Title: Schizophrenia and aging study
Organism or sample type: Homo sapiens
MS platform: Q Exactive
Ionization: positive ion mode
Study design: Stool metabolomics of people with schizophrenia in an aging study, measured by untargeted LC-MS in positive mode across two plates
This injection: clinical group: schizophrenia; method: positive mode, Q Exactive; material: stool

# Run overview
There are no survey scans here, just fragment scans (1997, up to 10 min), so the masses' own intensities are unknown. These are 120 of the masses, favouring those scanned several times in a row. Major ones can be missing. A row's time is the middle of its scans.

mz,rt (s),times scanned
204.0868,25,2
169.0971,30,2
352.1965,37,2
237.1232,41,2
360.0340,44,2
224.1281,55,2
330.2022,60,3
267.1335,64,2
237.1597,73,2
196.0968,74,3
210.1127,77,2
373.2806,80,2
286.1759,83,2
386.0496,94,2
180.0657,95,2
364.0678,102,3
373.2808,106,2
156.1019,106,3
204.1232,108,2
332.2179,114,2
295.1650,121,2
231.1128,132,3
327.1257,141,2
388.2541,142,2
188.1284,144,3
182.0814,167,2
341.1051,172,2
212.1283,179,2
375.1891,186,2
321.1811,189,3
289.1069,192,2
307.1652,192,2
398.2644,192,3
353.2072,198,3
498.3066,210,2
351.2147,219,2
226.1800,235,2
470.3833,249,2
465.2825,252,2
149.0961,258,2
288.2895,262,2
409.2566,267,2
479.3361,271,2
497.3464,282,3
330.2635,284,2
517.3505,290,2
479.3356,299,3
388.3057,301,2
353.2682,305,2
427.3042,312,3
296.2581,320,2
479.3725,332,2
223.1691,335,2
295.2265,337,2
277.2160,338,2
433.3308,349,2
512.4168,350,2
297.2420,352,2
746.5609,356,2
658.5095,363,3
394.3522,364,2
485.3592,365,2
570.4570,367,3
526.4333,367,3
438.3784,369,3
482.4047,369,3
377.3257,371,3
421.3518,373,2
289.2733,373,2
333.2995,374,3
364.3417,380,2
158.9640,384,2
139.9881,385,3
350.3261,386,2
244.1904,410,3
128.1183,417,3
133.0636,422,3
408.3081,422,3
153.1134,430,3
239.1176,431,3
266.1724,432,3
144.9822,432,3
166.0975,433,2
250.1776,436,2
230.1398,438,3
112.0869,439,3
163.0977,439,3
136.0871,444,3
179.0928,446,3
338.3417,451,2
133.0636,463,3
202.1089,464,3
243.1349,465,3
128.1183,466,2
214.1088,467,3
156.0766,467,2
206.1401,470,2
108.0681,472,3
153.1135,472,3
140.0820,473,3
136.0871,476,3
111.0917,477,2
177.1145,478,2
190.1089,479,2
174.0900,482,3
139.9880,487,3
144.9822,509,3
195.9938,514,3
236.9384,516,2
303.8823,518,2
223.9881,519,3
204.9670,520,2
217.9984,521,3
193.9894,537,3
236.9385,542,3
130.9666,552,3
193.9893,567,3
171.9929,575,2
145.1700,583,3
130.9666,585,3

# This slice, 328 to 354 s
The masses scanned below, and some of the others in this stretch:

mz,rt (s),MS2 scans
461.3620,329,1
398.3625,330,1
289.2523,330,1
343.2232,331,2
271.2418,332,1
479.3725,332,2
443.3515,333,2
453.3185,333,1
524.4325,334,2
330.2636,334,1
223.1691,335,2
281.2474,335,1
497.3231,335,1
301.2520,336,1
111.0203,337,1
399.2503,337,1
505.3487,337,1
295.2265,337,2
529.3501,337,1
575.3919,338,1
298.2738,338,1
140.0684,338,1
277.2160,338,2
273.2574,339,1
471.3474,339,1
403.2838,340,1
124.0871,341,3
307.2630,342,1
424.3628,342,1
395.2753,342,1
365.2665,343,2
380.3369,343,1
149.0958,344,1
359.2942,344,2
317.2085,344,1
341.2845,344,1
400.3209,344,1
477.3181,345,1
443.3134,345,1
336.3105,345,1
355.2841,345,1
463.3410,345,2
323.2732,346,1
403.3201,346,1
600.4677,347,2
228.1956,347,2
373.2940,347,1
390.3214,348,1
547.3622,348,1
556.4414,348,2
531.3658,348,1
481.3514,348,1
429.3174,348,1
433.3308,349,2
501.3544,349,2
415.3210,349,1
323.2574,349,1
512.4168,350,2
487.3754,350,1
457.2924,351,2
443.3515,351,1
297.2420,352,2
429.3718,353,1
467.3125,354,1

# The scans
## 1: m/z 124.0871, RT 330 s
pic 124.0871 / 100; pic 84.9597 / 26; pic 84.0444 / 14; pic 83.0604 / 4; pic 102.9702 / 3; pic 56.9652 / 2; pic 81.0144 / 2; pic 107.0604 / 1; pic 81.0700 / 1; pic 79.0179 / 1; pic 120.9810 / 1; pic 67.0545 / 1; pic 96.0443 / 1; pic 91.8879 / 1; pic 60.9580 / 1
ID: Tentative composition C6H10N3+. This spectrum alone may not be enough to confirm it.

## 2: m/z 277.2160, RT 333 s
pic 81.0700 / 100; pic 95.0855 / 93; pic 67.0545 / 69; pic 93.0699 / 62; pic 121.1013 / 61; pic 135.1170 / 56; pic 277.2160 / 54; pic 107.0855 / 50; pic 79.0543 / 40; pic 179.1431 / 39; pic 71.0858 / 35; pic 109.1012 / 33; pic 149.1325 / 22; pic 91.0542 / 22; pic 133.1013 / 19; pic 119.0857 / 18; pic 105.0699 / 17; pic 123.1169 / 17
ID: Ion formula C18H29O2+; adduct and structure open.
Fragment ions:
m/z 67.0545 C5H7+
m/z 71.0858 C5H11+
m/z 79.0543 C6H7+
m/z 81.0700 C6H9+
m/z 91.0542 C7H7+
m/z 93.0699 C7H9+
m/z 95.0855 C7H11+
m/z 105.0699 C8H9+
m/z 107.0855 C8H11+
m/z 109.1012 C8H13+
m/z 119.0857 C9H11+
m/z 121.1013 C9H13+
m/z 123.1169 C9H15+
m/z 133.1013 C10H13+
m/z 135.1170 C10H15+
m/z 149.1325 C11H17+
m/z 179.1431 C12H19O+
m/z 277.2160 C18H29O2+ (precursor)

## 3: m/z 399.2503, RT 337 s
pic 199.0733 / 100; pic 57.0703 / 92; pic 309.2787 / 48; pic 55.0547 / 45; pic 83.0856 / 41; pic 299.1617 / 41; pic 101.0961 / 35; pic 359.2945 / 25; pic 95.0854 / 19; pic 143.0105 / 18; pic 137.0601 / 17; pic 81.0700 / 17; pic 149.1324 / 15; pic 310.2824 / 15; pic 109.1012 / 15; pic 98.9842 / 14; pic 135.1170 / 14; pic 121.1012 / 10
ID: Likely Tri(butoxyethyl)phosphate, CCCCOCCOP(=O)(OCCOCCCC)OCCOCCCC or a close isomer (C18H39O7P, [M+H]+).
Possible structures for C18H39O7P [M+H]+ (probability):
Tri(butoxyethyl)phosphate, CCCCOCCOP(=O)(OCCOCCCC)OCCOCCCC: 0.44
tris[2-(2-methylpropoxy)ethyl] phosphate, CC(C)COCCOP(=O)(OCCOCC(C)C)OCCOCC(C)C: 0.03
tris(2-butan-2-yloxyethyl) phosphate, CCC(C)OCCOP(=O)(OCCOC(C)CC)OCCOC(C)CC: 0.03
something else: 0.50
Fragment ions:
m/z 55.0547 C4H7+
m/z 57.0703 C4H9+
m/z 81.0700 C6H9+
m/z 83.0856 C6H11+
m/z 95.0854 C7H11+
m/z 98.9842 H4O4P+
m/z 101.0961 C6H13O+
m/z 109.1012 C8H13+
m/z 121.1012 C9H13+
m/z 135.1170 C10H15+
m/z 137.0601 C8H9O2+
m/z 143.0105 C2H8O5P+
m/z 149.1324 C11H17+
m/z 199.0733 C6H16O5P+
m/z 299.1617 C12H28O6P+

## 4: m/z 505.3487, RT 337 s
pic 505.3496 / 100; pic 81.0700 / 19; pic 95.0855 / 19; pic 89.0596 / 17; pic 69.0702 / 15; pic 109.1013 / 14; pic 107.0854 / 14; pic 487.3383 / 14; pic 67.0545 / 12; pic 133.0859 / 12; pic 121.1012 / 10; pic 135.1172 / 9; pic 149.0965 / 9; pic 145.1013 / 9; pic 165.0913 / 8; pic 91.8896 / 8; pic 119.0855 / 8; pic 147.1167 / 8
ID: Precursor loses H2O to 487.3383. Tentative formulas, best first: C25H49N2O8+, score 0.51. Top candidate: [M+H]+ of C25H48N2O8. If C25H49N2O8+: assigned product ions: 487.3383 C25H47N2O7+, 165.0913 C10H13O2+, 149.0965 C10H13O+, 147.1167 C11H15+, 145.1013 C11H13+, 135.1172 C10H15+, 133.0859 C6H13O3+, 121.1012 C9H13+, 119.0855 C9H11+, 109.1013 C8H13+, 107.0854 C8H11+, 95.0855 C7H11+, 89.0596 C4H9O2+, 81.0700 C6H9+, 69.0702 C5H9+, 67.0545 C5H7+.

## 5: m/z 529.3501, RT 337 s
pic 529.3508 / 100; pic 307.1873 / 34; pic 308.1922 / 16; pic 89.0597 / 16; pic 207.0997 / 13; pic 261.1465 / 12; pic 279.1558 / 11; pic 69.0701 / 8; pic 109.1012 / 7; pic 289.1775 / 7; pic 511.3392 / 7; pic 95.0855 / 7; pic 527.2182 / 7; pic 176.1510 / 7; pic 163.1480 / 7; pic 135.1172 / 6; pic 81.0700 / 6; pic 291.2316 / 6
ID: Tentative composition C30H50NaO6+.
Fragment ions:
m/z 69.0701 C5H9+
m/z 81.0700 C6H9+
m/z 95.0855 C7H11+
m/z 109.1012 C8H13+
m/z 135.1172 C10H15+
m/z 163.1480 C12H19+
m/z 207.0997 C10H16NaO3+
m/z 261.1465 C14H22NaO3+
m/z 289.1775 C16H26NaO3+
m/z 291.2316 C19H31O2+
m/z 307.1873 C16H28NaO4+
m/z 511.3392 C30H48NaO5+
m/z 529.3508 C30H50NaO6+ (precursor)

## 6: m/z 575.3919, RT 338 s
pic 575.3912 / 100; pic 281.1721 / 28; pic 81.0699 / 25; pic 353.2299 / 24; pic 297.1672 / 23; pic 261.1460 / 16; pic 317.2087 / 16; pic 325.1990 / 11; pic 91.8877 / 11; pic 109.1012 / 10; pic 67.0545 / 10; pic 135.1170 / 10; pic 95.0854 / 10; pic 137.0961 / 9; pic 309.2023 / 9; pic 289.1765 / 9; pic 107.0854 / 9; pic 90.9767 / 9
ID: Tentative composition C34H55O7+. This spectrum alone may not be enough to confirm it.

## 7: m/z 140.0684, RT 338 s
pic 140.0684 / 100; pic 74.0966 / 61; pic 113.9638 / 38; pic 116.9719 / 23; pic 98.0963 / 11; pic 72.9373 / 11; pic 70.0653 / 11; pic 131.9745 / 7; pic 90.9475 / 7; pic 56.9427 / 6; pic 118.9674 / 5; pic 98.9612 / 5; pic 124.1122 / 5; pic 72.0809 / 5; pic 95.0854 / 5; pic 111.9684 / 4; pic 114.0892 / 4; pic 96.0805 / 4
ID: By mass alone: 96.0805 C6H10N+, 72.0809 C4H10N+, 70.0653 C4H8N+.

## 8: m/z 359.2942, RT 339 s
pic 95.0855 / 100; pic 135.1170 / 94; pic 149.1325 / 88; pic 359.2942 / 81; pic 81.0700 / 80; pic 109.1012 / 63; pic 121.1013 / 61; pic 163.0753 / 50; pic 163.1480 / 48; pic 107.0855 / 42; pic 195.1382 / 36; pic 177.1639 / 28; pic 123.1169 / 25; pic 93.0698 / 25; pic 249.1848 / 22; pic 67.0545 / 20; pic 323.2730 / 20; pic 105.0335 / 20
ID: Ion formula C24H39O2+; adduct and structure open. Class: Steroids and steroid derivatives.
Fragment ions:
m/z 67.0545 C5H7+
m/z 81.0700 C6H9+
m/z 93.0698 C7H9+
m/z 95.0855 C7H11+
m/z 105.0335 C7H5O+
m/z 107.0855 C8H11+
m/z 109.1012 C8H13+
m/z 121.1013 C9H13+
m/z 123.1169 C9H15+
m/z 135.1170 C10H15+
m/z 149.1325 C11H17+
m/z 163.0753 C10H11O2+
m/z 163.1480 C12H19+
m/z 177.1639 C13H21+
m/z 195.1382 C12H19O2+
m/z 249.1848 C16H25O2+
m/z 323.2730 C24H35+
m/z 359.2942 C24H39O2+ (precursor)

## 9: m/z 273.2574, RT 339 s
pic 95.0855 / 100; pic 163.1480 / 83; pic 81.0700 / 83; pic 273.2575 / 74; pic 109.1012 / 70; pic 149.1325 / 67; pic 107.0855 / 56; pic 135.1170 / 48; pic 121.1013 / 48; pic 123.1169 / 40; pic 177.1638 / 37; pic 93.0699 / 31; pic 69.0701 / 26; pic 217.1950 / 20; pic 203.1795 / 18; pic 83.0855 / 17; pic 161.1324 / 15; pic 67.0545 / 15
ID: Ion formula C20H33+; adduct and structure open.
Fragment ions:
m/z 67.0545 C5H7+
m/z 69.0701 C5H9+
m/z 81.0700 C6H9+
m/z 83.0855 C6H11+
m/z 93.0699 C7H9+
m/z 95.0855 C7H11+
m/z 107.0855 C8H11+
m/z 109.1012 C8H13+
m/z 121.1013 C9H13+
m/z 123.1169 C9H15+
m/z 135.1170 C10H15+
m/z 149.1325 C11H17+
m/z 161.1324 C12H17+
m/z 163.1480 C12H19+
m/z 177.1638 C13H21+
m/z 203.1795 C15H23+
m/z 217.1950 C16H25+
m/z 273.2575 C20H33+ (precursor)

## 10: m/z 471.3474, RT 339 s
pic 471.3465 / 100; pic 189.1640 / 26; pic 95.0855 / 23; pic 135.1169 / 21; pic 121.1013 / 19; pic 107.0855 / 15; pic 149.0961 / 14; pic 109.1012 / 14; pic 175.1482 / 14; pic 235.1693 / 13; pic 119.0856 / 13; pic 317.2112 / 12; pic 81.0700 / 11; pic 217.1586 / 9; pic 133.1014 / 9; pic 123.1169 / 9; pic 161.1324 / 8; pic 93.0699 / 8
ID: [M+H]+, C30H46O4, CC1(C(=O)O)CCC2(C)CCC3(C)C(=CC(=O)C4C5(C)CCC(O)C(C)(C)C5CCC43C)C2C1, enoxolone [level 2] The spectrum does not separate it from CC1(C(=O)O)CCC2(C)CCC3(C)C(=C2C1)CC(=O)C1C2(C)CCC(O)C(C)(C)C2CCC13C. (Lipids and lipid-like molecules / Prenol lipids).
Fragment ions:
m/z 81.0700 C6H9+
m/z 93.0699 C7H9+
m/z 95.0855 C7H11+
m/z 107.0855 C8H11+
m/z 109.1012 C8H13+
m/z 119.0856 C9H11+
m/z 121.1013 C9H13+
m/z 123.1169 C9H15+
m/z 133.1014 C10H13+
m/z 135.1169 C10H15+
m/z 149.0961 C10H13O+
m/z 161.1324 C12H17+
m/z 175.1482 C13H19+
m/z 189.1640 C14H21+
m/z 217.1586 C15H21O+
m/z 235.1693 C15H23O2+
m/z 317.2112 C20H29O3+
m/z 471.3465 C30H47O4+ (precursor)

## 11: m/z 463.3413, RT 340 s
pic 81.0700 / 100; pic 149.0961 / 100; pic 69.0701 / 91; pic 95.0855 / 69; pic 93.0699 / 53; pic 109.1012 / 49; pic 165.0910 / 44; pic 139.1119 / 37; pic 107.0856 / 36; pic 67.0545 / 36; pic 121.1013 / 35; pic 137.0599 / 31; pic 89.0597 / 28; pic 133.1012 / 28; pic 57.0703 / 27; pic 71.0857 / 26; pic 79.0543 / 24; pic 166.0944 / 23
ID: Ion formula C28H47O5+; adduct and structure open.
Fragment ions:
m/z 57.0703 C4H9+
m/z 67.0545 C5H7+
m/z 69.0701 C5H9+
m/z 71.0857 C5H11+
m/z 79.0543 C6H7+
m/z 81.0700 C6H9+
m/z 93.0699 C7H9+
m/z 95.0855 C7H11+
m/z 107.0856 C8H11+
m/z 109.1012 C8H13+
m/z 121.1013 C9H13+
m/z 133.1012 C10H13+
m/z 137.0599 C8H9O2+
m/z 139.1119 C9H15O+
m/z 149.0961 C10H13O+
m/z 165.0910 C10H13O2+

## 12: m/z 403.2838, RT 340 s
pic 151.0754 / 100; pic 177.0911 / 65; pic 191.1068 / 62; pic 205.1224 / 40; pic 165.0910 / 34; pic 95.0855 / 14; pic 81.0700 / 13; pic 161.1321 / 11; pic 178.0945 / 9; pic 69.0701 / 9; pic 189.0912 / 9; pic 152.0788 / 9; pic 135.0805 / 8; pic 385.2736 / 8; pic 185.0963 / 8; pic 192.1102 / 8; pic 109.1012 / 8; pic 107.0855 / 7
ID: Ion formula C25H39O4+; adduct and structure open. Class: Prenol lipids.
Fragment ions:
m/z 69.0701 C5H9+
m/z 81.0700 C6H9+
m/z 95.0855 C7H11+
m/z 107.0855 C8H11+
m/z 109.1012 C8H13+
m/z 135.0805 C9H11O+
m/z 151.0754 C9H11O2+
m/z 161.1321 C12H17+
m/z 165.0910 C10H13O2+
m/z 177.0911 C11H13O2+
m/z 185.0963 C13H13O+
m/z 189.0912 C12H13O2+
m/z 191.1068 C12H15O2+
m/z 205.1224 C13H17O2+
m/z 385.2736 C25H37O3+

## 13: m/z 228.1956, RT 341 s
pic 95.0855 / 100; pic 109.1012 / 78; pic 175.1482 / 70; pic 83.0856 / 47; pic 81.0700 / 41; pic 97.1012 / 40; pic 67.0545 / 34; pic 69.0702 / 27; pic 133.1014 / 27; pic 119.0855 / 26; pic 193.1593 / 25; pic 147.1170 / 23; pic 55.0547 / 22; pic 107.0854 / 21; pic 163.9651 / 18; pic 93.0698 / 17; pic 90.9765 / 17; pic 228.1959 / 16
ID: Ion formula C13H26NO2+; adduct and structure open. Class: Fatty Acyls.
Fragment ions:
m/z 55.0547 C4H7+
m/z 67.0545 C5H7+
m/z 69.0702 C5H9+
m/z 81.0700 C6H9+
m/z 83.0856 C6H11+
m/z 93.0698 C7H9+
m/z 95.0855 C7H11+
m/z 97.1012 C7H13+
m/z 107.0854 C8H11+
m/z 109.1012 C8H13+
m/z 119.0855 C9H11+
m/z 133.1014 C10H13+
m/z 147.1170 C11H15+
m/z 175.1482 C13H19+
m/z 193.1593 C13H21O+
m/z 228.1959 C13H26NO2+ (precursor)

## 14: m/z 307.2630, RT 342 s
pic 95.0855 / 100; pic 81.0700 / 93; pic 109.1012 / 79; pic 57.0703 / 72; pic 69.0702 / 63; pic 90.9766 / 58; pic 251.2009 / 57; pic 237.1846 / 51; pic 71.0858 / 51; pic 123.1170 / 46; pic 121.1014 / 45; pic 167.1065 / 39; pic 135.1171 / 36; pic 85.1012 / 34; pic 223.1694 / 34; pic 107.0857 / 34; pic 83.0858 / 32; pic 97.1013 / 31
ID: Ion formula C20H35O2+; adduct and structure open.
Fragment ions:
m/z 57.0703 C4H9+
m/z 69.0702 C5H9+
m/z 71.0858 C5H11+
m/z 81.0700 C6H9+
m/z 83.0858 C6H11+
m/z 85.1012 C6H13+
m/z 95.0855 C7H11+
m/z 97.1013 C7H13+
m/z 107.0857 C8H11+
m/z 109.1012 C8H13+
m/z 121.1014 C9H13+
m/z 123.1170 C9H15+
m/z 135.1171 C10H15+
m/z 167.1065 C10H15O2+
m/z 223.1694 C14H23O2+
m/z 237.1846 C15H25O2+
m/z 251.2009 C16H27O2+

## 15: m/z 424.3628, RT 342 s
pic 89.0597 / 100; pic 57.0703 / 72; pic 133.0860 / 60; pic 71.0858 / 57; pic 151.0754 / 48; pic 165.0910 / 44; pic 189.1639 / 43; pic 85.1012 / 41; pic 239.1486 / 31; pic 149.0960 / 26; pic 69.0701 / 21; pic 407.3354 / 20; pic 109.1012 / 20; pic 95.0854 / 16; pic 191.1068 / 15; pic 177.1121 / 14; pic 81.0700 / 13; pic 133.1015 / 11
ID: [M+NH4]+ of C22H46O6; a weak lead is Laureth-5, CCCCCCCCCCCCOCCOCCOCCOCCOCCO or something close to it. Class: Organooxygen compounds. This scan alone may not settle the call.
Fragment ions:
m/z 57.0703 C4H9+
m/z 69.0701 C5H9+
m/z 71.0858 C5H11+
m/z 81.0700 C6H9+
m/z 85.1012 C6H13+
m/z 95.0854 C7H11+
m/z 109.1012 C8H13+
m/z 133.1015 C10H13+
m/z 149.0960 C10H13O+
m/z 151.0754 C9H11O2+
m/z 165.0910 C10H13O2+
m/z 189.1639 C14H21+
m/z 239.1486 C10H23O6+
m/z 407.3354 C22H47O6+

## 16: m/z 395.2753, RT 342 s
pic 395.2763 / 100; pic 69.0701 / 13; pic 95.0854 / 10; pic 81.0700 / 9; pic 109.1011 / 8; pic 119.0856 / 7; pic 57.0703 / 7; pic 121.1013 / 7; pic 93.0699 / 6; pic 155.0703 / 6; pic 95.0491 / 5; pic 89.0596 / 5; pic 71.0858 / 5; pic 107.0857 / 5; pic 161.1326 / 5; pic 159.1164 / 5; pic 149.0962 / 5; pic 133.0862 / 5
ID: By mass alone: 161.1326 C12H17+, 159.1164 C12H15+, 155.0703 C8H11O3+, 149.0962 C10H13O+, 133.0862 C6H13O3+, 121.1013 C9H13+, 119.0856 C9H11+, 109.1011 C8H13+, 107.0857 C8H11+, 95.0854 C7H11+, 95.0491 C6H7O+, 93.0699 C7H9+, 89.0596 C4H9O2+, 81.0700 C6H9+, 71.0858 C5H11+, 69.0701 C5H9+, 57.0703 C4H9+. Tentative formulas, best first: C18H39N2O7+, score 0.12.

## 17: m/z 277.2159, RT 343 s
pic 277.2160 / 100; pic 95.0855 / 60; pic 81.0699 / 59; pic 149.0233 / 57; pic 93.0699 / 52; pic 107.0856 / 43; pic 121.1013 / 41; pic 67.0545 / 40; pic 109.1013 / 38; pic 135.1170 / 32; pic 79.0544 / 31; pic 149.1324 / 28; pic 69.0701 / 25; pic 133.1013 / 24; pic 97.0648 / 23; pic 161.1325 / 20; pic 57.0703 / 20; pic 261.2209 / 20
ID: Ion formula C18H29O2+; adduct and structure open. Possibly formed in the source.
Fragment ions:
m/z 57.0703 C4H9+
m/z 67.0545 C5H7+
m/z 69.0701 C5H9+
m/z 79.0544 C6H7+
m/z 81.0699 C6H9+
m/z 93.0699 C7H9+
m/z 95.0855 C7H11+
m/z 97.0648 C6H9O+
m/z 107.0856 C8H11+
m/z 109.1013 C8H13+
m/z 121.1013 C9H13+
m/z 133.1013 C10H13+
m/z 135.1170 C10H15+
m/z 149.1324 C11H17+
m/z 161.1325 C12H17+
m/z 277.2160 C18H29O2+ (precursor)

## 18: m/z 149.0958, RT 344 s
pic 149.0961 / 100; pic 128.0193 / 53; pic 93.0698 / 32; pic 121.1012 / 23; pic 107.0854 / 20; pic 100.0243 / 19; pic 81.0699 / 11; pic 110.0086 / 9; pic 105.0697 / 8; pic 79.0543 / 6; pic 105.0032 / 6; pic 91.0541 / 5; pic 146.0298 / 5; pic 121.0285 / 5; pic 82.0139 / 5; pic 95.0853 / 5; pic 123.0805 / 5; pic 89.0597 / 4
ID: Ion formula C10H13O+; adduct and structure open.
Possible structures (probability):
Mesitaldehyde, Cc1cc(C)c(C=O)c(C)c1 as [M+H]+: 0.21
durohydroquinone, Cc1c(C)c(O)c(C)c(C)c1O as [M+H-H2O]+: 0.04
2,4,5-trimethylbenzaldehyde, Cc1cc(C)c(C=O)cc1C as [M+H]+: 0.04
something else: 0.71
Fragment ions:
m/z 79.0543 C6H7+
m/z 81.0699 C6H9+
m/z 91.0541 C7H7+
m/z 93.0698 C7H9+
m/z 95.0853 C7H11+
m/z 105.0697 C8H9+
m/z 107.0854 C8H11+
m/z 121.1012 C9H13+
m/z 123.0805 C8H11O+
m/z 149.0961 C10H13O+ (precursor)

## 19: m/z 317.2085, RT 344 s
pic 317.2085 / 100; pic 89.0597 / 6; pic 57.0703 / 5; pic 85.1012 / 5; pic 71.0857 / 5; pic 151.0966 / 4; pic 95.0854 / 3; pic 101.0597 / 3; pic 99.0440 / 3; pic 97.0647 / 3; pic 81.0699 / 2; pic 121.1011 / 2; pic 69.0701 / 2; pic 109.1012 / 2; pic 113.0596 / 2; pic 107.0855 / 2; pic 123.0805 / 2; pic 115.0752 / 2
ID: C18H30NaO3+; most likely C18H30O3 as [M+Na]+. No structure assigned.
Possible structures for C18H30O3 [M+Na]+ (probability):
8-(5-hexylfuran-2-yl)octanoic acid, CCCCCCc1ccc(CCCCCCCC(=O)O)o1: 0.22
10-(5-butylfuran-2-yl)decanoic acid, CCCCc1ccc(CCCCCCCCCC(=O)O)o1: 0.05
5-pentyl-2-furannonanoic acid, CCCCCc1ccc(CCCCCCCCC(=O)O)o1: 0.04
something else: 0.69
Fragment ions:
m/z 57.0703 C4H9+
m/z 69.0701 C5H9+
m/z 71.0857 C5H11+
m/z 81.0699 C6H9+
m/z 85.1012 C6H13+
m/z 95.0854 C7H11+
m/z 97.0647 C6H9O+
m/z 99.0440 C5H7O2+
m/z 101.0597 C5H9O2+
m/z 107.0855 C8H11+
m/z 109.1012 C8H13+
m/z 113.0596 C6H9O2+
m/z 115.0752 C6H11O2+
m/z 121.1011 C9H13+
m/z 123.0805 C8H11O+
m/z 317.2085 C18H30NaO3+ (precursor)

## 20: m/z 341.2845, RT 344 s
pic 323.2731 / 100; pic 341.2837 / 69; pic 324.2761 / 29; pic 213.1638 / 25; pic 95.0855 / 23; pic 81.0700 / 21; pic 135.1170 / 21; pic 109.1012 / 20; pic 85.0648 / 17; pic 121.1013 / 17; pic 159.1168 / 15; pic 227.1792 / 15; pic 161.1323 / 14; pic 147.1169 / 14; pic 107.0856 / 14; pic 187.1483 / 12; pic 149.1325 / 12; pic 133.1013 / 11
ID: Ion formula C24H37O+; adduct and structure open. Class: Steroids and steroid derivatives.
Fragment ions:
m/z 81.0700 C6H9+
m/z 85.0648 C5H9O+
m/z 95.0855 C7H11+
m/z 107.0856 C8H11+
m/z 109.1012 C8H13+
m/z 121.1013 C9H13+
m/z 133.1013 C10H13+
m/z 135.1170 C10H15+
m/z 147.1169 C11H15+
m/z 149.1325 C11H17+
m/z 159.1168 C12H15+
m/z 161.1323 C12H17+
m/z 187.1483 C14H19+
m/z 213.1638 C16H21+
m/z 227.1792 C17H23+
m/z 323.2731 C24H35+
m/z 341.2837 C24H37O+ (precursor)

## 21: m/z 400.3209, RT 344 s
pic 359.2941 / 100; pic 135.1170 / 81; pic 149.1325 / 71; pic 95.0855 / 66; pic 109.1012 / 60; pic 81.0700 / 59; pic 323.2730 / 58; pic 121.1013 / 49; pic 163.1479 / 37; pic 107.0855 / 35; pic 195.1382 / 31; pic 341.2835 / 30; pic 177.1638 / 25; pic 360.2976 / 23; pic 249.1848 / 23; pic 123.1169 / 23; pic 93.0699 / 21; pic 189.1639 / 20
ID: Ion formula C26H42NO2+; adduct and structure open. Class: Steroids and steroid derivatives.
Fragment ions:
m/z 81.0700 C6H9+
m/z 93.0699 C7H9+
m/z 95.0855 C7H11+
m/z 107.0855 C8H11+
m/z 109.1012 C8H13+
m/z 121.1013 C9H13+
m/z 123.1169 C9H15+
m/z 135.1170 C10H15+
m/z 149.1325 C11H17+
m/z 163.1479 C12H19+
m/z 177.1638 C13H21+
m/z 189.1639 C14H21+
m/z 195.1382 C12H19O2+
m/z 249.1848 C16H25O2+
m/z 323.2730 C24H35+
m/z 341.2835 C24H37O+
m/z 359.2941 C24H39O2+

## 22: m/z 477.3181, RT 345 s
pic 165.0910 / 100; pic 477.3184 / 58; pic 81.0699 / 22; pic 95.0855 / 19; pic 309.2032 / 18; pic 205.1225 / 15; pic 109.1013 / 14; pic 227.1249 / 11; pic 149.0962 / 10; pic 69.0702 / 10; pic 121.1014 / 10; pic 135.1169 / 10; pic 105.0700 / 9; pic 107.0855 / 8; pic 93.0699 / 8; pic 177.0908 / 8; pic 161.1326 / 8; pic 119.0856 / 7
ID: By mass alone: 161.1326 C12H17+, 149.0962 C10H13O+, 135.1169 C10H15+, 121.1014 C9H13+, 119.0856 C9H11+, 109.1013 C8H13+, 107.0855 C8H11+, 105.0700 C8H9+, 95.0855 C7H11+, 93.0699 C7H9+, 81.0699 C6H9+, 69.0702 C5H9+. Tentative formulas, best first: C26H46NaO6+, score 0.21.

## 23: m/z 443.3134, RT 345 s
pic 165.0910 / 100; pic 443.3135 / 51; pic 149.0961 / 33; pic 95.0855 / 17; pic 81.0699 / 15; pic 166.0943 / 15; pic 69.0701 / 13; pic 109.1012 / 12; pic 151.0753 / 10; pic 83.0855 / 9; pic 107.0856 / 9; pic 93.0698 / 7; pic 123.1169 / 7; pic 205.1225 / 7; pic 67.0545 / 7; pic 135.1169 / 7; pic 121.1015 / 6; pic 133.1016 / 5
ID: By mass alone: 149.0961 C10H13O+, 135.1169 C10H15+, 133.1016 C10H13+, 123.1169 C9H15+, 121.1015 C9H13+, 109.1012 C8H13+, 107.0856 C8H11+, 95.0855 C7H11+, 93.0698 C7H9+, 83.0855 C6H11+, 81.0699 C6H9+, 69.0701 C5H9+, 67.0545 C5H7+. Tentative formulas, best first: C26H44NaO4+, score 0.46.

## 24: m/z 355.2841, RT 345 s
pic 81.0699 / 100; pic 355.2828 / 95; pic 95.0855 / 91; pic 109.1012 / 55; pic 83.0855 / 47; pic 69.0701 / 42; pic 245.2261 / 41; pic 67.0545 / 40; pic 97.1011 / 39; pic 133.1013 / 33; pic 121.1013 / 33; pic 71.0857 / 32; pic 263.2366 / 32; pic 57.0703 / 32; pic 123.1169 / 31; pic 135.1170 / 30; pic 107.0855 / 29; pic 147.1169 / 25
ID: Ion formula C21H39O4+; adduct and structure open.
Fragment ions:
m/z 57.0703 C4H9+
m/z 67.0545 C5H7+
m/z 69.0701 C5H9+
m/z 71.0857 C5H11+
m/z 81.0699 C6H9+
m/z 83.0855 C6H11+
m/z 95.0855 C7H11+
m/z 97.1011 C7H13+
m/z 107.0855 C8H11+
m/z 109.1012 C8H13+
m/z 121.1013 C9H13+
m/z 123.1169 C9H15+
m/z 133.1013 C10H13+
m/z 135.1170 C10H15+
m/z 147.1169 C11H15+
m/z 245.2261 C18H29+
m/z 263.2366 C18H31O+
m/z 355.2828 C21H39O4+ (precursor)

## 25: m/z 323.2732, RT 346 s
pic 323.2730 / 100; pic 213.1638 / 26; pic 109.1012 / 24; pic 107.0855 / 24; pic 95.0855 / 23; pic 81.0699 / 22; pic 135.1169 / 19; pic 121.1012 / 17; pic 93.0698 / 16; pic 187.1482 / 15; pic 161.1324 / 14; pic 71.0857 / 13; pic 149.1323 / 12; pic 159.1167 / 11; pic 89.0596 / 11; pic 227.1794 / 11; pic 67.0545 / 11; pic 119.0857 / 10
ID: Tentative composition C24H35+.
Fragment ions:
m/z 67.0545 C5H7+
m/z 71.0857 C5H11+
m/z 81.0699 C6H9+
m/z 93.0698 C7H9+
m/z 95.0855 C7H11+
m/z 107.0855 C8H11+
m/z 109.1012 C8H13+
m/z 119.0857 C9H11+
m/z 121.1012 C9H13+
m/z 135.1169 C10H15+
m/z 149.1323 C11H17+
m/z 159.1167 C12H15+
m/z 161.1324 C12H17+
m/z 187.1482 C14H19+
m/z 213.1638 C16H21+
m/z 227.1794 C17H23+
m/z 323.2730 C24H35+ (precursor)

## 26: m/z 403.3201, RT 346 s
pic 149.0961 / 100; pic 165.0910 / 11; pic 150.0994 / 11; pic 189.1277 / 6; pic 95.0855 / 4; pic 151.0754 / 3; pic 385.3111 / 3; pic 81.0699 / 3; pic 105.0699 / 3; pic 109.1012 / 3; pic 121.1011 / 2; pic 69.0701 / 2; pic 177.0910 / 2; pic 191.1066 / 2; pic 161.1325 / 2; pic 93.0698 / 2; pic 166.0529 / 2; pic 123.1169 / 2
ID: Ion formula C26H43O3+; adduct and structure open.
Fragment ions:
m/z 95.0855 C7H11+
m/z 149.0961 C10H13O+
m/z 165.0910 C10H13O2+
m/z 189.1277 C13H17O+

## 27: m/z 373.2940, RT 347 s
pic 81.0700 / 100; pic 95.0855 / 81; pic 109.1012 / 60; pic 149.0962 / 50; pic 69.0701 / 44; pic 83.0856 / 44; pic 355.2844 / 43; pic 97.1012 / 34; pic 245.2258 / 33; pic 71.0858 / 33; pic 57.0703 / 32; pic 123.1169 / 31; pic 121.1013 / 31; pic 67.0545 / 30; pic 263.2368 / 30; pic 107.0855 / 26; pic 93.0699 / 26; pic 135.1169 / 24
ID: A weak lead: MG 18:1;O, C21H40O5, [M+H]+.
Fragment ions:
m/z 57.0703 C4H9+
m/z 67.0545 C5H7+
m/z 69.0701 C5H9+
m/z 71.0858 C5H11+
m/z 81.0700 C6H9+
m/z 83.0856 C6H11+
m/z 93.0699 C7H9+
m/z 95.0855 C7H11+
m/z 97.1012 C7H13+
m/z 107.0855 C8H11+
m/z 109.1012 C8H13+
m/z 121.1013 C9H13+
m/z 123.1169 C9H15+
m/z 135.1169 C10H15+
m/z 149.0962 C10H13O+
m/z 245.2258 C18H29+
m/z 263.2368 C18H31O+
m/z 355.2844 C21H39O4+

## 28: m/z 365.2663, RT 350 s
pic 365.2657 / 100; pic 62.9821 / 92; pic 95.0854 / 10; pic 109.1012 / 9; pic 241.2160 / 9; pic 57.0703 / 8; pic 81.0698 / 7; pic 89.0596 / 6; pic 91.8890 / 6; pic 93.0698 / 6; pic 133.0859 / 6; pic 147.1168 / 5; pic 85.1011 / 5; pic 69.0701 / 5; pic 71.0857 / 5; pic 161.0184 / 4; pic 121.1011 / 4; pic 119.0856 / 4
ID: Ion formula C20H38NaO4+; adduct and structure open. Another ion of the same compound would help confirm this.

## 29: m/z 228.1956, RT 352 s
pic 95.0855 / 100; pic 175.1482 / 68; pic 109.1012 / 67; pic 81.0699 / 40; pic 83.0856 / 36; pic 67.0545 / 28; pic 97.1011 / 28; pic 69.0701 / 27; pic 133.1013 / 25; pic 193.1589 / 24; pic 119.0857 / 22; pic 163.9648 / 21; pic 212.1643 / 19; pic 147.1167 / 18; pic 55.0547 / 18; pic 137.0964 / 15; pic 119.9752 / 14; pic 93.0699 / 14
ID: Ion formula C13H26NO2+; adduct and structure open. Class: Fatty Acyls.
Fragment ions:
m/z 55.0547 C4H7+
m/z 67.0545 C5H7+
m/z 69.0701 C5H9+
m/z 81.0699 C6H9+
m/z 83.0856 C6H11+
m/z 93.0699 C7H9+
m/z 95.0855 C7H11+
m/z 97.1011 C7H13+
m/z 109.1012 C8H13+
m/z 119.0857 C9H11+
m/z 133.1013 C10H13+
m/z 147.1167 C11H15+
m/z 175.1482 C13H19+
m/z 193.1589 C13H21O+
m/z 212.1643 C12H22NO2+

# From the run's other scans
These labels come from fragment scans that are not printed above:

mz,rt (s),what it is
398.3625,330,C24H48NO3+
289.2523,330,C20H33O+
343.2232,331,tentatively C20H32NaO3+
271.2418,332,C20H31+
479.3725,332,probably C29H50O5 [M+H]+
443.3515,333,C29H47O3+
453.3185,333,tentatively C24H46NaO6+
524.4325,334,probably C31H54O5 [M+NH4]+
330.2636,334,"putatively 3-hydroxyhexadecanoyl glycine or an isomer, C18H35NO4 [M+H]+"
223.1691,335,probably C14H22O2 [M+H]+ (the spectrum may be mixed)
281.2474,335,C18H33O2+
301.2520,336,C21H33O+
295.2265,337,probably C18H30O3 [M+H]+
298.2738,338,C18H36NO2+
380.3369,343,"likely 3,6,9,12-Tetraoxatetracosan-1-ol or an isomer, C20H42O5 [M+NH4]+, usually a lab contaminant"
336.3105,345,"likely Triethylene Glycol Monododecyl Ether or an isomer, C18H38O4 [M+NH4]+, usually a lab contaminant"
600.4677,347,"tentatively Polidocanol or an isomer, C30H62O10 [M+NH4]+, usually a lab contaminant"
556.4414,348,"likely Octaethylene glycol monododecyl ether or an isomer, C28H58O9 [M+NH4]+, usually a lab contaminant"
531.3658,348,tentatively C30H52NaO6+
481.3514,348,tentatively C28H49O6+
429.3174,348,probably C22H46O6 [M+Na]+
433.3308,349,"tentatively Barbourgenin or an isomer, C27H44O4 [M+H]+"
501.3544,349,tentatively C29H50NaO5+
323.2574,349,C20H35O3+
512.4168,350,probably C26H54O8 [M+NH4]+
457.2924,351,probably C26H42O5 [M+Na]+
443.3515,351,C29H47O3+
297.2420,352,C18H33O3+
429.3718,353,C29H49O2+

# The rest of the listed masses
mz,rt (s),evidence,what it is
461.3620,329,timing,probably [M+H-H2O]+ of the molecule that gives 479.3725 (C29H50O5)
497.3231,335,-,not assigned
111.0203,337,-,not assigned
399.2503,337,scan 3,"likely Tri(butoxyethyl)phosphate or an isomer, C18H39O7P [M+H]+, usually a lab contaminant"
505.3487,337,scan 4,not assigned
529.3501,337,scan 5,tentatively C30H50NaO6+
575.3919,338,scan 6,tentatively C34H55O7+
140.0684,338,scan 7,not assigned
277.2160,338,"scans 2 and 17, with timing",probably [M+H-H2O]+ of the molecule that gives 295.2265 (C18H30O3)
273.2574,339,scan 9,C20H33+
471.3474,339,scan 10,"putatively enoxolone or an isomer, C30H46O4 [M+H]+"
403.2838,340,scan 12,C25H39O4+
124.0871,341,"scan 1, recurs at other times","tentatively C6H10N3+ (perhaps background, or a peak's tail)"
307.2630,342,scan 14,C20H35O2+
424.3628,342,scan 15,"tentatively Laureth-5 or an isomer, C22H46O6 [M+NH4]+, usually a lab contaminant"
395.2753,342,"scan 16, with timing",probably [M+Na]+ of the molecule that gives 373.2940 (tentatively MG 18:1;O)
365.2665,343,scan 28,probably C20H38NaO4+
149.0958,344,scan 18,C10H13O+
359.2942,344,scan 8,C24H39O2+
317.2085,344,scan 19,probably C18H30O3 [M+Na]+
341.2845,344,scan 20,C24H37O+
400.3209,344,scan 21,C26H42NO2+
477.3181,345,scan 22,not assigned
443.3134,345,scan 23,not assigned
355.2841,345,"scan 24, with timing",probably [M+H-H2O]+ of the molecule that gives 373.2940 (tentatively MG 18:1;O)
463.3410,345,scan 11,C28H47O5+
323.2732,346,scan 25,tentatively C24H35+
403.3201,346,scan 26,C26H43O3+
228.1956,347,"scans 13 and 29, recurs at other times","C13H26NO2+ (perhaps background, or a peak's tail)"
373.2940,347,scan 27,"tentatively MG 18:1;O, C21H40O5 [M+H]+"
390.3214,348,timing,probably [M+NH4]+ of the molecule that gives 373.2940 (tentatively MG 18:1;O)
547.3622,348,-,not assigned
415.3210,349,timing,probably [M+H-H2O]+ of the molecule that gives 433.3308 (tentatively Barbourgenin or an isomer)
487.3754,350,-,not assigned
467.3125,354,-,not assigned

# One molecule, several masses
- At 332 s, 2 masses probably come from one molecule, C29H50O5: 479.3725 [M+H]+ and 461.3620 [M+H-H2O]+.
- At 337 s, 2 masses probably come from one molecule, C18H30O3: 295.2265 [M+H]+ and 277.2160 [M+H-H2O]+.
- At 347 s, 4 masses probably come from one molecule, tentatively MG 18:1;O (C21H40O5): 373.2940 [M+H]+, 395.2753 [M+Na]+, 390.3214 [M+NH4]+ and 355.2841 [M+H-H2O]+.
- At 349 s, 2 masses probably come from one molecule, tentatively Barbourgenin or an isomer (C27H44O4): 433.3308 [M+H]+ and 415.3210 [M+H-H2O]+.